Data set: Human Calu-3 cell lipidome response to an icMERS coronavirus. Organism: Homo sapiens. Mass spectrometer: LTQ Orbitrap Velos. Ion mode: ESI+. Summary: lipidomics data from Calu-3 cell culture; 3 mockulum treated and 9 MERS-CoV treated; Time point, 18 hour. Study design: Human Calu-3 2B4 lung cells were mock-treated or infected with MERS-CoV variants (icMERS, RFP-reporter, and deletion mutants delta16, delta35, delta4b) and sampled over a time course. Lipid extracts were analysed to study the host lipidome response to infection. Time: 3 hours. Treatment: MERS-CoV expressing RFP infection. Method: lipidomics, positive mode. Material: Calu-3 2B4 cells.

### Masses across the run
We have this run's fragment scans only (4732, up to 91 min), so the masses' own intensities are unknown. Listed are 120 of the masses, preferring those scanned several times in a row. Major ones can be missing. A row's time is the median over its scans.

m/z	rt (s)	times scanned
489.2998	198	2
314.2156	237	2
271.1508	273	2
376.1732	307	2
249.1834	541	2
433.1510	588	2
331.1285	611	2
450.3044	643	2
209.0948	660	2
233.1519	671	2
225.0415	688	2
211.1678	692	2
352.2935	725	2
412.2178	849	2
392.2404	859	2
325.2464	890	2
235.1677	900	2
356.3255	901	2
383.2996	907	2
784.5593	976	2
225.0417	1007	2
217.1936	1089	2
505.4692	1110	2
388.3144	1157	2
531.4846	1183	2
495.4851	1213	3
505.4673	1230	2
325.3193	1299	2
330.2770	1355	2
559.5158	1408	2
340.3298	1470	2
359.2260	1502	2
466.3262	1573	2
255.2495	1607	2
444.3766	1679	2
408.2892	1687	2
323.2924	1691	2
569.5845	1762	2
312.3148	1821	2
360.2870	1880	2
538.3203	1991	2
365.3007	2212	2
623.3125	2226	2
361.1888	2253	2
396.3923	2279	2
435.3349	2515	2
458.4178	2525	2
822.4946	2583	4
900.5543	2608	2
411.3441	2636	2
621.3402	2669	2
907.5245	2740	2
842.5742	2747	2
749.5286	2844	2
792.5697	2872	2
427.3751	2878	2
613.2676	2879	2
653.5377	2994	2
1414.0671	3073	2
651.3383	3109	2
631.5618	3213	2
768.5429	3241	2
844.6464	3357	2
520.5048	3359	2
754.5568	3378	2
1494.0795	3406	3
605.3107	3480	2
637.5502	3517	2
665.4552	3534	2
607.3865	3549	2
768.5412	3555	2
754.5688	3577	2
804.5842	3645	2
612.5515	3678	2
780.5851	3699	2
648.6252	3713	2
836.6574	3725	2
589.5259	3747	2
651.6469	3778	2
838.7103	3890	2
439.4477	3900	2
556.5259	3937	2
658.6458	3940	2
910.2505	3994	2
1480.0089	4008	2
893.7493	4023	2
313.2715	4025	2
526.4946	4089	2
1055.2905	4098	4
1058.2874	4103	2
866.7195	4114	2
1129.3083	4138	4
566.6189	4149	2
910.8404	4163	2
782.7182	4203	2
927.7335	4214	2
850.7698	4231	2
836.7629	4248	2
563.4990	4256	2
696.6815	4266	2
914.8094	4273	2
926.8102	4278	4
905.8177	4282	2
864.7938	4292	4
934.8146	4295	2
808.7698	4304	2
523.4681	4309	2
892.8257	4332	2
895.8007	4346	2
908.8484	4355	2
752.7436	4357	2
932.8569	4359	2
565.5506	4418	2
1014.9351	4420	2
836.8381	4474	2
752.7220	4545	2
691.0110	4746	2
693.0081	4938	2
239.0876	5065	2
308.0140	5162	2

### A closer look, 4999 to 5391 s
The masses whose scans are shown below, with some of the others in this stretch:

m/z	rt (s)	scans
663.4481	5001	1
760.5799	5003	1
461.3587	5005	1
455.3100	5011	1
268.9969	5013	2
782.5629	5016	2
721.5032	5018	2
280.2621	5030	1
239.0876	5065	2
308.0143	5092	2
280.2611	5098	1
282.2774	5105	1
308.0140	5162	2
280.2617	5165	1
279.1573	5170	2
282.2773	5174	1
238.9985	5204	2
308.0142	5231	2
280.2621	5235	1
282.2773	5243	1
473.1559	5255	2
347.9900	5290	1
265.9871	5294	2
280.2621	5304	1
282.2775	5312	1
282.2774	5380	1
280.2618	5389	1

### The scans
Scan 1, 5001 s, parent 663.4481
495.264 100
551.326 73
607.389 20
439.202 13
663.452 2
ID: [M+H]+ of C42H63O4P; best candidate, uncertain: Tris(2,4-di-tert-butylphenyl)phosphate, CC(C)(C)c1ccc(OP(=O)(Oc2ccc(C(C)(C)C)cc2C(C)(C)C)Oc2ccc(C(C)(C)C)cc2C(C)(C)C)c(C(C)(C)C)c1. Likely class: Organic phosphoric acids and derivatives.
Fragment ions: 663.452 C42H64O4P+ (precursor); 607.389 C38H56O4P+; 551.326 C34H48O4P+; 495.264 C30H40O4P+; 439.202 C26H32O4P+
Possible structures for C42H63O4P [M+H]+ (probability): Tris(2,4-di-tert-butylphenyl)phosphate, CC(C)(C)c1ccc(OP(=O)(Oc2ccc(C(C)(C)C)cc2C(C)(C)C)Oc2ccc(C(C)(C)C)cc2C(C)(C)C)c(C(C)(C)C)c1, p=54%; tris(3,5-ditert-butylphenyl) phosphate, CC(C)(C)c1cc(OP(=O)(Oc2cc(C(C)(C)C)cc(C(C)(C)C)c2)Oc2cc(C(C)(C)C)cc(C(C)(C)C)c2)cc(C(C)(C)C)c1, p=4%; none of these, p=42%

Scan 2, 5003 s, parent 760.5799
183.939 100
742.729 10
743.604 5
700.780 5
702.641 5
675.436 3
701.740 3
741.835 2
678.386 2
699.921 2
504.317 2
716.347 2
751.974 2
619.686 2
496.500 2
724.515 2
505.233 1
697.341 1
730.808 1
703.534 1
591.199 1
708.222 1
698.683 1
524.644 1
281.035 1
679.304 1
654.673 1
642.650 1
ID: Composition C42H83NO8P+; not identified further.

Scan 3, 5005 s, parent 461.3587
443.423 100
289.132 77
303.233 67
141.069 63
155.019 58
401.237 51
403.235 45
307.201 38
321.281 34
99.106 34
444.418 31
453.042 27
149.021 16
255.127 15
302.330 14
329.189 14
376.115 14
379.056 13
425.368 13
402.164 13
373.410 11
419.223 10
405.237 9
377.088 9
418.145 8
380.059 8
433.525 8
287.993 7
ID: Ion formula probably C29H49O4+. A better scan would help confirm this. Much of the strong signal is not assigned to this ion.

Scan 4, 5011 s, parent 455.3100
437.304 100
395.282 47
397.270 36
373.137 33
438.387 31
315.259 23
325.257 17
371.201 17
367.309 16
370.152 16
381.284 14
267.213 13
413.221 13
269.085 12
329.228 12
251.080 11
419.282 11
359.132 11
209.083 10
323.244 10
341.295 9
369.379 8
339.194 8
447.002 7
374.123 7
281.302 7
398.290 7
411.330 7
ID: Ion formula probably C27H44NaO4+. This ion alone may not settle the call.

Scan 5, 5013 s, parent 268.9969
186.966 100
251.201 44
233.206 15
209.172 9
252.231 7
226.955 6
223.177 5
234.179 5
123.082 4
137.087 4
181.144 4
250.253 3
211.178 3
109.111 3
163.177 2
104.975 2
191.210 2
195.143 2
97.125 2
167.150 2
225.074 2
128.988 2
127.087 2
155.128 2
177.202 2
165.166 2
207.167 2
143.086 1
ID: Likely salt cluster ion: C6H9O6Na4+. A better scan would help confirm this.

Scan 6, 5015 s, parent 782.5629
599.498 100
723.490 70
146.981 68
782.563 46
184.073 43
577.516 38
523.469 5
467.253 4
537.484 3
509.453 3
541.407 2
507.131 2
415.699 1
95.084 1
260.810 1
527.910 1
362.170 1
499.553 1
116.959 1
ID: Lipid PC 34:1 (C42H82NO8P, [M+Na]+); chains and positions are not fixed.
Fragment ions: 782.563 C42H82NNaO8P+ (precursor); 723.490 C39H73NaO8P+; 599.498 C37H68NaO4+; 467.253 C23H41NaO6P+; 146.981 C2H5NaO4P+

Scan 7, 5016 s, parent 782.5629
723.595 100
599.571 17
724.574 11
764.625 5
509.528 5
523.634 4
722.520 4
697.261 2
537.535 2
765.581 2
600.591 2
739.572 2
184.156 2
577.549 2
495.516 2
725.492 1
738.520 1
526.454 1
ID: Composition C42H82NNaO8P+; not identified further. A better scan would help confirm this.

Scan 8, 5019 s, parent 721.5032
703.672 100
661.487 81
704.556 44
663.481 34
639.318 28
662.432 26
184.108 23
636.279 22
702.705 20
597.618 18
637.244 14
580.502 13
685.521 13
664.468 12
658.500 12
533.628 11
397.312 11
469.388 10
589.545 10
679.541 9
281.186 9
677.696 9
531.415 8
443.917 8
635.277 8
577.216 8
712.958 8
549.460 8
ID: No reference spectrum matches. Formula: undetermined. Neutral losses: C3H9N to 662.432, C2H4O2 to 661.487.

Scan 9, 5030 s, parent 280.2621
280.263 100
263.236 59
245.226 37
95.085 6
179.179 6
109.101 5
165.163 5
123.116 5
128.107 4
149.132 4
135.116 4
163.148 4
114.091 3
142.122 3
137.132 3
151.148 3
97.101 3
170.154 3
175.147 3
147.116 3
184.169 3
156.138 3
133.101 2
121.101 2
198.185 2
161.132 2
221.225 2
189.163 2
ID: Composition C18H34NO+; not identified further.
Fragment ions: 280.263 C18H34NO+ (precursor); 263.236 C18H31O+; 245.226 C18H29+; 198.185 C12H24NO+; 184.169 C11H22NO+; 179.179 C13H23+; 170.154 C10H20NO+; 165.163 C12H21+; 163.148 C12H19+; 156.138 C9H18NO+; 151.148 C11H19+; 149.132 C11H17+; 147.116 C11H15+; 142.122 C8H16NO+; 137.132 C10H17+; 135.116 C10H15+; 133.101 C10H13+; 128.107 C7H14NO+; 123.116 C9H15+; 121.101 C9H13+; 114.091 C6H12NO+; 109.101 C8H13+; 97.101 C7H13+; 95.085 C7H11+

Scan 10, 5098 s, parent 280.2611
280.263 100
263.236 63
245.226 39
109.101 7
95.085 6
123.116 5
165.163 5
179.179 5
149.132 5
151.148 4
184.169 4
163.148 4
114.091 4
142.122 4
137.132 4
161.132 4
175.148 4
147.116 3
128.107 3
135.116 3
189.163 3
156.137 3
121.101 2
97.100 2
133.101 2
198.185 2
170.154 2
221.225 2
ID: Composition C18H34NO+; not identified further. Likely class: Fatty Acyls.
Fragment ions: 280.263 C18H34NO+ (precursor); 263.236 C18H31O+; 245.226 C18H29+; 184.169 C11H22NO+; 179.179 C13H23+; 165.163 C12H21+; 163.148 C12H19+; 156.137 C9H18NO+; 151.148 C11H19+; 149.132 C11H17+; 147.116 C11H15+; 142.122 C8H16NO+; 137.132 C10H17+; 135.116 C10H15+; 128.107 C7H14NO+; 123.116 C9H15+; 114.091 C6H12NO+; 109.101 C8H13+; 95.085 C7H11+

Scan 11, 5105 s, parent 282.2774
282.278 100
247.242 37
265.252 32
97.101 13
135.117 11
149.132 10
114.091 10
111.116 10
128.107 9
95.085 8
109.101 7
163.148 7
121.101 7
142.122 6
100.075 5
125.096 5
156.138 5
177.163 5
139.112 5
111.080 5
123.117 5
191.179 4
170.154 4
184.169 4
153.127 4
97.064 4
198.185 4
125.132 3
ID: Lipid FA 18:1 amide (C18H35NO, [M+H]+), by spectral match. Class: fatty acid amide.
Fragment ions: 282.278 C18H36NO+ (precursor); 265.252 C18H33O+; 247.242 C18H31+; 198.185 C12H24NO+; 184.169 C11H22NO+; 170.154 C10H20NO+; 156.138 C9H18NO+; 153.127 C10H17O+; 149.132 C11H17+; 142.122 C8H16NO+; 139.112 C9H15O+; 135.117 C10H15+; 128.107 C7H14NO+; 125.132 C9H17+; 125.096 C8H13O+; 123.117 C9H15+; 121.101 C9H13+; 114.091 C6H12NO+; 111.116 C8H15+; 111.080 C7H11O+; 109.101 C8H13+; 100.075 C5H10NO+; 97.101 C7H13+; 97.064 C6H9O+; 95.085 C7H11+

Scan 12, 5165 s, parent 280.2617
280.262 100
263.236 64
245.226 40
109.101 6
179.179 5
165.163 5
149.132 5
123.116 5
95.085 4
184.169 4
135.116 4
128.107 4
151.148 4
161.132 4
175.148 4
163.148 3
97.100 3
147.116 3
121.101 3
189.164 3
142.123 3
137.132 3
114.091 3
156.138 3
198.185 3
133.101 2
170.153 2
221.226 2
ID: Composition C18H34NO+; not identified further. Likely class: Fatty Acyls.
Fragment ions: 280.262 C18H34NO+ (precursor); 263.236 C18H31O+; 245.226 C18H29+; 198.185 C12H24NO+; 184.169 C11H22NO+; 179.179 C13H23+; 165.163 C12H21+; 163.148 C12H19+; 156.138 C9H18NO+; 151.148 C11H19+; 149.132 C11H17+; 147.116 C11H15+; 142.123 C8H16NO+; 137.132 C10H17+; 135.116 C10H15+; 128.107 C7H14NO+; 123.116 C9H15+; 121.101 C9H13+; 114.091 C6H12NO+; 109.101 C8H13+; 97.100 C7H13+; 95.085 C7H11+

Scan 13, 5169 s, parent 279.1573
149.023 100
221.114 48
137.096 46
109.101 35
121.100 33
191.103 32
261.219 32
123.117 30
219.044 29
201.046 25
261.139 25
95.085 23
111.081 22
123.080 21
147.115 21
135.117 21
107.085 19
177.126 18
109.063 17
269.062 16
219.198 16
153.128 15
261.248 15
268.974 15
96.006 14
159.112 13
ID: Composition C16H23O4+; not identified further.
Fragment ions: 177.126 C12H17O+; 149.023 C8H5O3+; 137.096 C9H13O+; 135.117 C10H15+; 123.117 C9H15+; 123.080 C8H11O+; 121.100 C9H13+; 111.081 C7H11O+; 109.101 C8H13+; 107.085 C8H11+; 95.085 C7H11+
Possible structures for C16H22O4 [M+H]+ (probability): Octyl hydrogen phthalate, CCCCCCCCOC(=O)c1ccccc1C(=O)O, p=7%; Diisobutyl phthalate, CC(C)COC(=O)c1ccccc1C(=O)OCC(C)C, p=5%; C=CCOC(=O)C1(C)C(=O)CCC1CCC=CC(C)=O, p=4%; none of these, p=84%

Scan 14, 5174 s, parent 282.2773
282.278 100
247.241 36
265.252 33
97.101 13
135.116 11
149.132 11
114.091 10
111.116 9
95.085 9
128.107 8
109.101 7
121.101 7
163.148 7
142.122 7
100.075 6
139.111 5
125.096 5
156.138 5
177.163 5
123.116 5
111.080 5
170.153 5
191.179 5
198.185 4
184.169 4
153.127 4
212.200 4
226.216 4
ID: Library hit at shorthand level: FA 18:1 amide | C18H35NO | [M+H]+.
Fragment ions: 282.278 C18H36NO+ (precursor); 265.252 C18H33O+; 247.241 C18H31+; 226.216 C14H28NO+; 212.200 C13H26NO+; 198.185 C12H24NO+; 184.169 C11H22NO+; 170.153 C10H20NO+; 156.138 C9H18NO+; 153.127 C10H17O+; 149.132 C11H17+; 142.122 C8H16NO+; 139.111 C9H15O+; 135.116 C10H15+; 128.107 C7H14NO+; 125.096 C8H13O+; 123.116 C9H15+; 121.101 C9H13+; 114.091 C6H12NO+; 111.116 C8H15+; 111.080 C7H11O+; 109.101 C8H13+; 100.075 C5H10NO+; 97.101 C7H13+; 95.085 C7H11+

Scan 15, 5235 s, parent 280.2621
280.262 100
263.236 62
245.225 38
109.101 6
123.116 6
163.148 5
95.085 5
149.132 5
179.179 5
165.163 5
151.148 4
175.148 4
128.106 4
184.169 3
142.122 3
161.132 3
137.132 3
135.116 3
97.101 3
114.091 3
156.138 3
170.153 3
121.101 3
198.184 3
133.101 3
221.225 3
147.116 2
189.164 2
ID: Composition C18H34NO+; not identified further. Likely class: Fatty Acyls.
Fragment ions: 280.262 C18H34NO+ (precursor); 263.236 C18H31O+; 245.225 C18H29+; 221.225 C16H29+; 198.184 C12H24NO+; 184.169 C11H22NO+; 179.179 C13H23+; 170.153 C10H20NO+; 165.163 C12H21+; 163.148 C12H19+; 156.138 C9H18NO+; 151.148 C11H19+; 149.132 C11H17+; 142.122 C8H16NO+; 137.132 C10H17+; 135.116 C10H15+; 133.101 C10H13+; 128.106 C7H14NO+; 123.116 C9H15+; 121.101 C9H13+; 114.091 C6H12NO+; 109.101 C8H13+; 97.101 C7H13+; 95.085 C7H11+

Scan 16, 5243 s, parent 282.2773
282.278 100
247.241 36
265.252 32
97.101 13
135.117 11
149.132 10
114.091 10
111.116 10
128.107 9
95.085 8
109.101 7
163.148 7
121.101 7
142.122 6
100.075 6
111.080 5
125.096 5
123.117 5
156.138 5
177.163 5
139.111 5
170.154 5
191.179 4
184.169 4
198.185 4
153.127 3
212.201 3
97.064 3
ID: [M+H]+ of FA 18:1 amide, C18H35NO; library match, given at the level the spectrum supports. Compound class: fatty acid amide.
Fragment ions: 282.278 C18H36NO+ (precursor); 265.252 C18H33O+; 247.241 C18H31+; 212.201 C13H26NO+; 198.185 C12H24NO+; 184.169 C11H22NO+; 170.154 C10H20NO+; 156.138 C9H18NO+; 153.127 C10H17O+; 149.132 C11H17+; 142.122 C8H16NO+; 139.111 C9H15O+; 135.117 C10H15+; 128.107 C7H14NO+; 125.096 C8H13O+; 123.117 C9H15+; 121.101 C9H13+; 114.091 C6H12NO+; 111.116 C8H15+; 111.080 C7H11O+; 109.101 C8H13+; 100.075 C5H10NO+; 97.101 C7H13+; 97.064 C6H9O+; 95.085 C7H11+

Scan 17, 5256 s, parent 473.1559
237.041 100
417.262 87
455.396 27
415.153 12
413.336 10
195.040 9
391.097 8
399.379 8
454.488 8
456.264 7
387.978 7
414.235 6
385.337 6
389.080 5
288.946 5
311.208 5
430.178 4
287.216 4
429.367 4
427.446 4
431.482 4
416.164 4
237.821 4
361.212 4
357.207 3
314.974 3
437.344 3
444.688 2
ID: Ion formula probably C23H26ClN4O5+.

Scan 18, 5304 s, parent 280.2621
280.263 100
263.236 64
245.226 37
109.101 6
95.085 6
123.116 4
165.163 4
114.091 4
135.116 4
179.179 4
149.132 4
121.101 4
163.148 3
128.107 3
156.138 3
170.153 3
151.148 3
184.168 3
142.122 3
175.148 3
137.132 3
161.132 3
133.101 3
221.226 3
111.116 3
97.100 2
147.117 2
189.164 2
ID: Composition C18H34NO+; not identified further. Likely class: Fatty Acyls.
Fragment ions: 280.263 C18H34NO+ (precursor); 263.236 C18H31O+; 245.226 C18H29+; 221.226 C16H29+; 184.168 C11H22NO+; 179.179 C13H23+; 170.153 C10H20NO+; 165.163 C12H21+; 163.148 C12H19+; 156.138 C9H18NO+; 151.148 C11H19+; 149.132 C11H17+; 142.122 C8H16NO+; 137.132 C10H17+; 135.116 C10H15+; 133.101 C10H13+; 128.107 C7H14NO+; 123.116 C9H15+; 121.101 C9H13+; 114.091 C6H12NO+; 111.116 C8H15+; 109.101 C8H13+; 95.085 C7H11+

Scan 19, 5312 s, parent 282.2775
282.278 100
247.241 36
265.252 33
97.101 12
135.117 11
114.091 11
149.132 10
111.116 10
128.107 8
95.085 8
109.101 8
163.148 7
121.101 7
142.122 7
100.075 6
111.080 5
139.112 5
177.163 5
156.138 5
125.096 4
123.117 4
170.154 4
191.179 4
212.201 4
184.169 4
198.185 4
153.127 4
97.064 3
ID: [M+H]+ of FA 18:1 amide, C18H35NO; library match, given at the level the spectrum supports. The chain is known only by its carbons and double bonds. Compound class: fatty acid amide.
Fragment ions: 282.278 C18H36NO+ (precursor); 265.252 C18H33O+; 247.241 C18H31+; 212.201 C13H26NO+; 198.185 C12H24NO+; 184.169 C11H22NO+; 170.154 C10H20NO+; 156.138 C9H18NO+; 153.127 C10H17O+; 149.132 C11H17+; 142.122 C8H16NO+; 139.112 C9H15O+; 135.117 C10H15+; 128.107 C7H14NO+; 125.096 C8H13O+; 123.117 C9H15+; 121.101 C9H13+; 114.091 C6H12NO+; 111.116 C8H15+; 111.080 C7H11O+; 109.101 C8H13+; 100.075 C5H10NO+; 97.101 C7H13+; 97.064 C6H9O+; 95.085 C7H11+

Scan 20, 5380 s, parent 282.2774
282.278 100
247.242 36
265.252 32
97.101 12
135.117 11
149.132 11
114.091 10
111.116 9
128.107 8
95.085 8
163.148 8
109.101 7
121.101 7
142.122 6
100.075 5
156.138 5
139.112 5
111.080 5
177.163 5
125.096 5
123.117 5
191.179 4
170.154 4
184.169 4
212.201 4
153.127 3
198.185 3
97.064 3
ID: Lipid FA 18:1 amide (C18H35NO, [M+H]+), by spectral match. (fatty acid amide).
Fragment ions: 282.278 C18H36NO+ (precursor); 265.252 C18H33O+; 247.242 C18H31+; 212.201 C13H26NO+; 198.185 C12H24NO+; 184.169 C11H22NO+; 170.154 C10H20NO+; 156.138 C9H18NO+; 153.127 C10H17O+; 149.132 C11H17+; 142.122 C8H16NO+; 139.112 C9H15O+; 135.117 C10H15+; 128.107 C7H14NO+; 125.096 C8H13O+; 123.117 C9H15+; 121.101 C9H13+; 114.091 C6H12NO+; 111.116 C8H15+; 111.080 C7H11O+; 109.101 C8H13+; 100.075 C5H10NO+; 97.101 C7H13+; 97.064 C6H9O+; 95.085 C7H11+

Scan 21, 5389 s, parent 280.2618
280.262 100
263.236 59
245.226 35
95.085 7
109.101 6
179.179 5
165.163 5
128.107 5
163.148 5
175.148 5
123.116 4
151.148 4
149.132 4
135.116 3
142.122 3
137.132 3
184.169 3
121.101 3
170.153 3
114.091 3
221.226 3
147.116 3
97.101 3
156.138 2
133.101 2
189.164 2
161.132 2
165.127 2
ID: Composition C18H34NO+; not identified further. Likely class: Fatty Acyls.
Fragment ions: 280.262 C18H34NO+ (precursor); 263.236 C18H31O+; 245.226 C18H29+; 221.226 C16H29+; 184.169 C11H22NO+; 179.179 C13H23+; 170.153 C10H20NO+; 165.163 C12H21+; 163.148 C12H19+; 156.138 C9H18NO+; 151.148 C11H19+; 149.132 C11H17+; 147.116 C11H15+; 142.122 C8H16NO+; 137.132 C10H17+; 135.116 C10H15+; 133.101 C10H13+; 128.107 C7H14NO+; 123.116 C9H15+; 121.101 C9H13+; 114.091 C6H12NO+; 109.101 C8H13+; 97.101 C7H13+; 95.085 C7H11+

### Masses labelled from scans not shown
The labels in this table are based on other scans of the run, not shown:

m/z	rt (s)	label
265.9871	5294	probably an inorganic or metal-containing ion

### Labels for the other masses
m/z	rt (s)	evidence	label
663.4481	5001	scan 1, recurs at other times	tentatively Tris(2,4-di-tert-butylphenyl)phosphate, C42H63O4P [M+H]+, usually a lab contaminant (perhaps background, or a peak's tail)
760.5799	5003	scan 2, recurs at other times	probably C42H83NO8P+ (perhaps background, or a peak's tail)
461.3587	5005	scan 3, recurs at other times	tentatively C29H49O4+ (the spectrum may be mixed) (perhaps background, or a peak's tail)
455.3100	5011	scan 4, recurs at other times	tentatively C27H44NaO4+ (perhaps background, or a peak's tail)
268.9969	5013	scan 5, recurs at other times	probably a salt cluster ion (perhaps background, or a peak's tail)
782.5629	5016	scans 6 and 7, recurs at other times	PC 34:1, C42H82NO8P [M+Na]+ (perhaps background, or a peak's tail)
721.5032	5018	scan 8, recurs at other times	unlabelled (perhaps background, or a peak's tail)
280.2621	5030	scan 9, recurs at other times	C18H34NO+ (perhaps background, or a peak's tail)
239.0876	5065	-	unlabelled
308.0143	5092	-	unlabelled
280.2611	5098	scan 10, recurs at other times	C18H34NO+ (perhaps background, or a peak's tail)
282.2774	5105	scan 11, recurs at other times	putatively FA 18:1 amide, C18H35NO [M+H]+, usually a lab contaminant (perhaps background, or a peak's tail)
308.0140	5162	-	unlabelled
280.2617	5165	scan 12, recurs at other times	C18H34NO+ (perhaps background, or a peak's tail)
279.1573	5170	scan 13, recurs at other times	C16H23O4+ (perhaps background, or a peak's tail)
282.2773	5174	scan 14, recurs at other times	putatively FA 18:1 amide, C18H35NO [M+H]+, usually a lab contaminant (perhaps background, or a peak's tail)
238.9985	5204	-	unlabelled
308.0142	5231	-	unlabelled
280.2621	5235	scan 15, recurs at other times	C18H34NO+ (perhaps background, or a peak's tail)
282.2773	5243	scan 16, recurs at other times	putatively FA 18:1 amide, C18H35NO [M+H]+, usually a lab contaminant (perhaps background, or a peak's tail)
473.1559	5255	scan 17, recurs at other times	tentatively C23H26ClN4O5+ (perhaps background, or a peak's tail)
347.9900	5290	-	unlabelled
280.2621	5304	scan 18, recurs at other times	C18H34NO+ (perhaps background, or a peak's tail)
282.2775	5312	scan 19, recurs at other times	putatively FA 18:1 amide, C18H35NO [M+H]+, usually a lab contaminant (perhaps background, or a peak's tail)
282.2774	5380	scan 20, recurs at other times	putatively FA 18:1 amide, C18H35NO [M+H]+, usually a lab contaminant (perhaps background, or a peak's tail)
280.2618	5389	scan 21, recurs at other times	C18H34NO+ (perhaps background, or a peak's tail)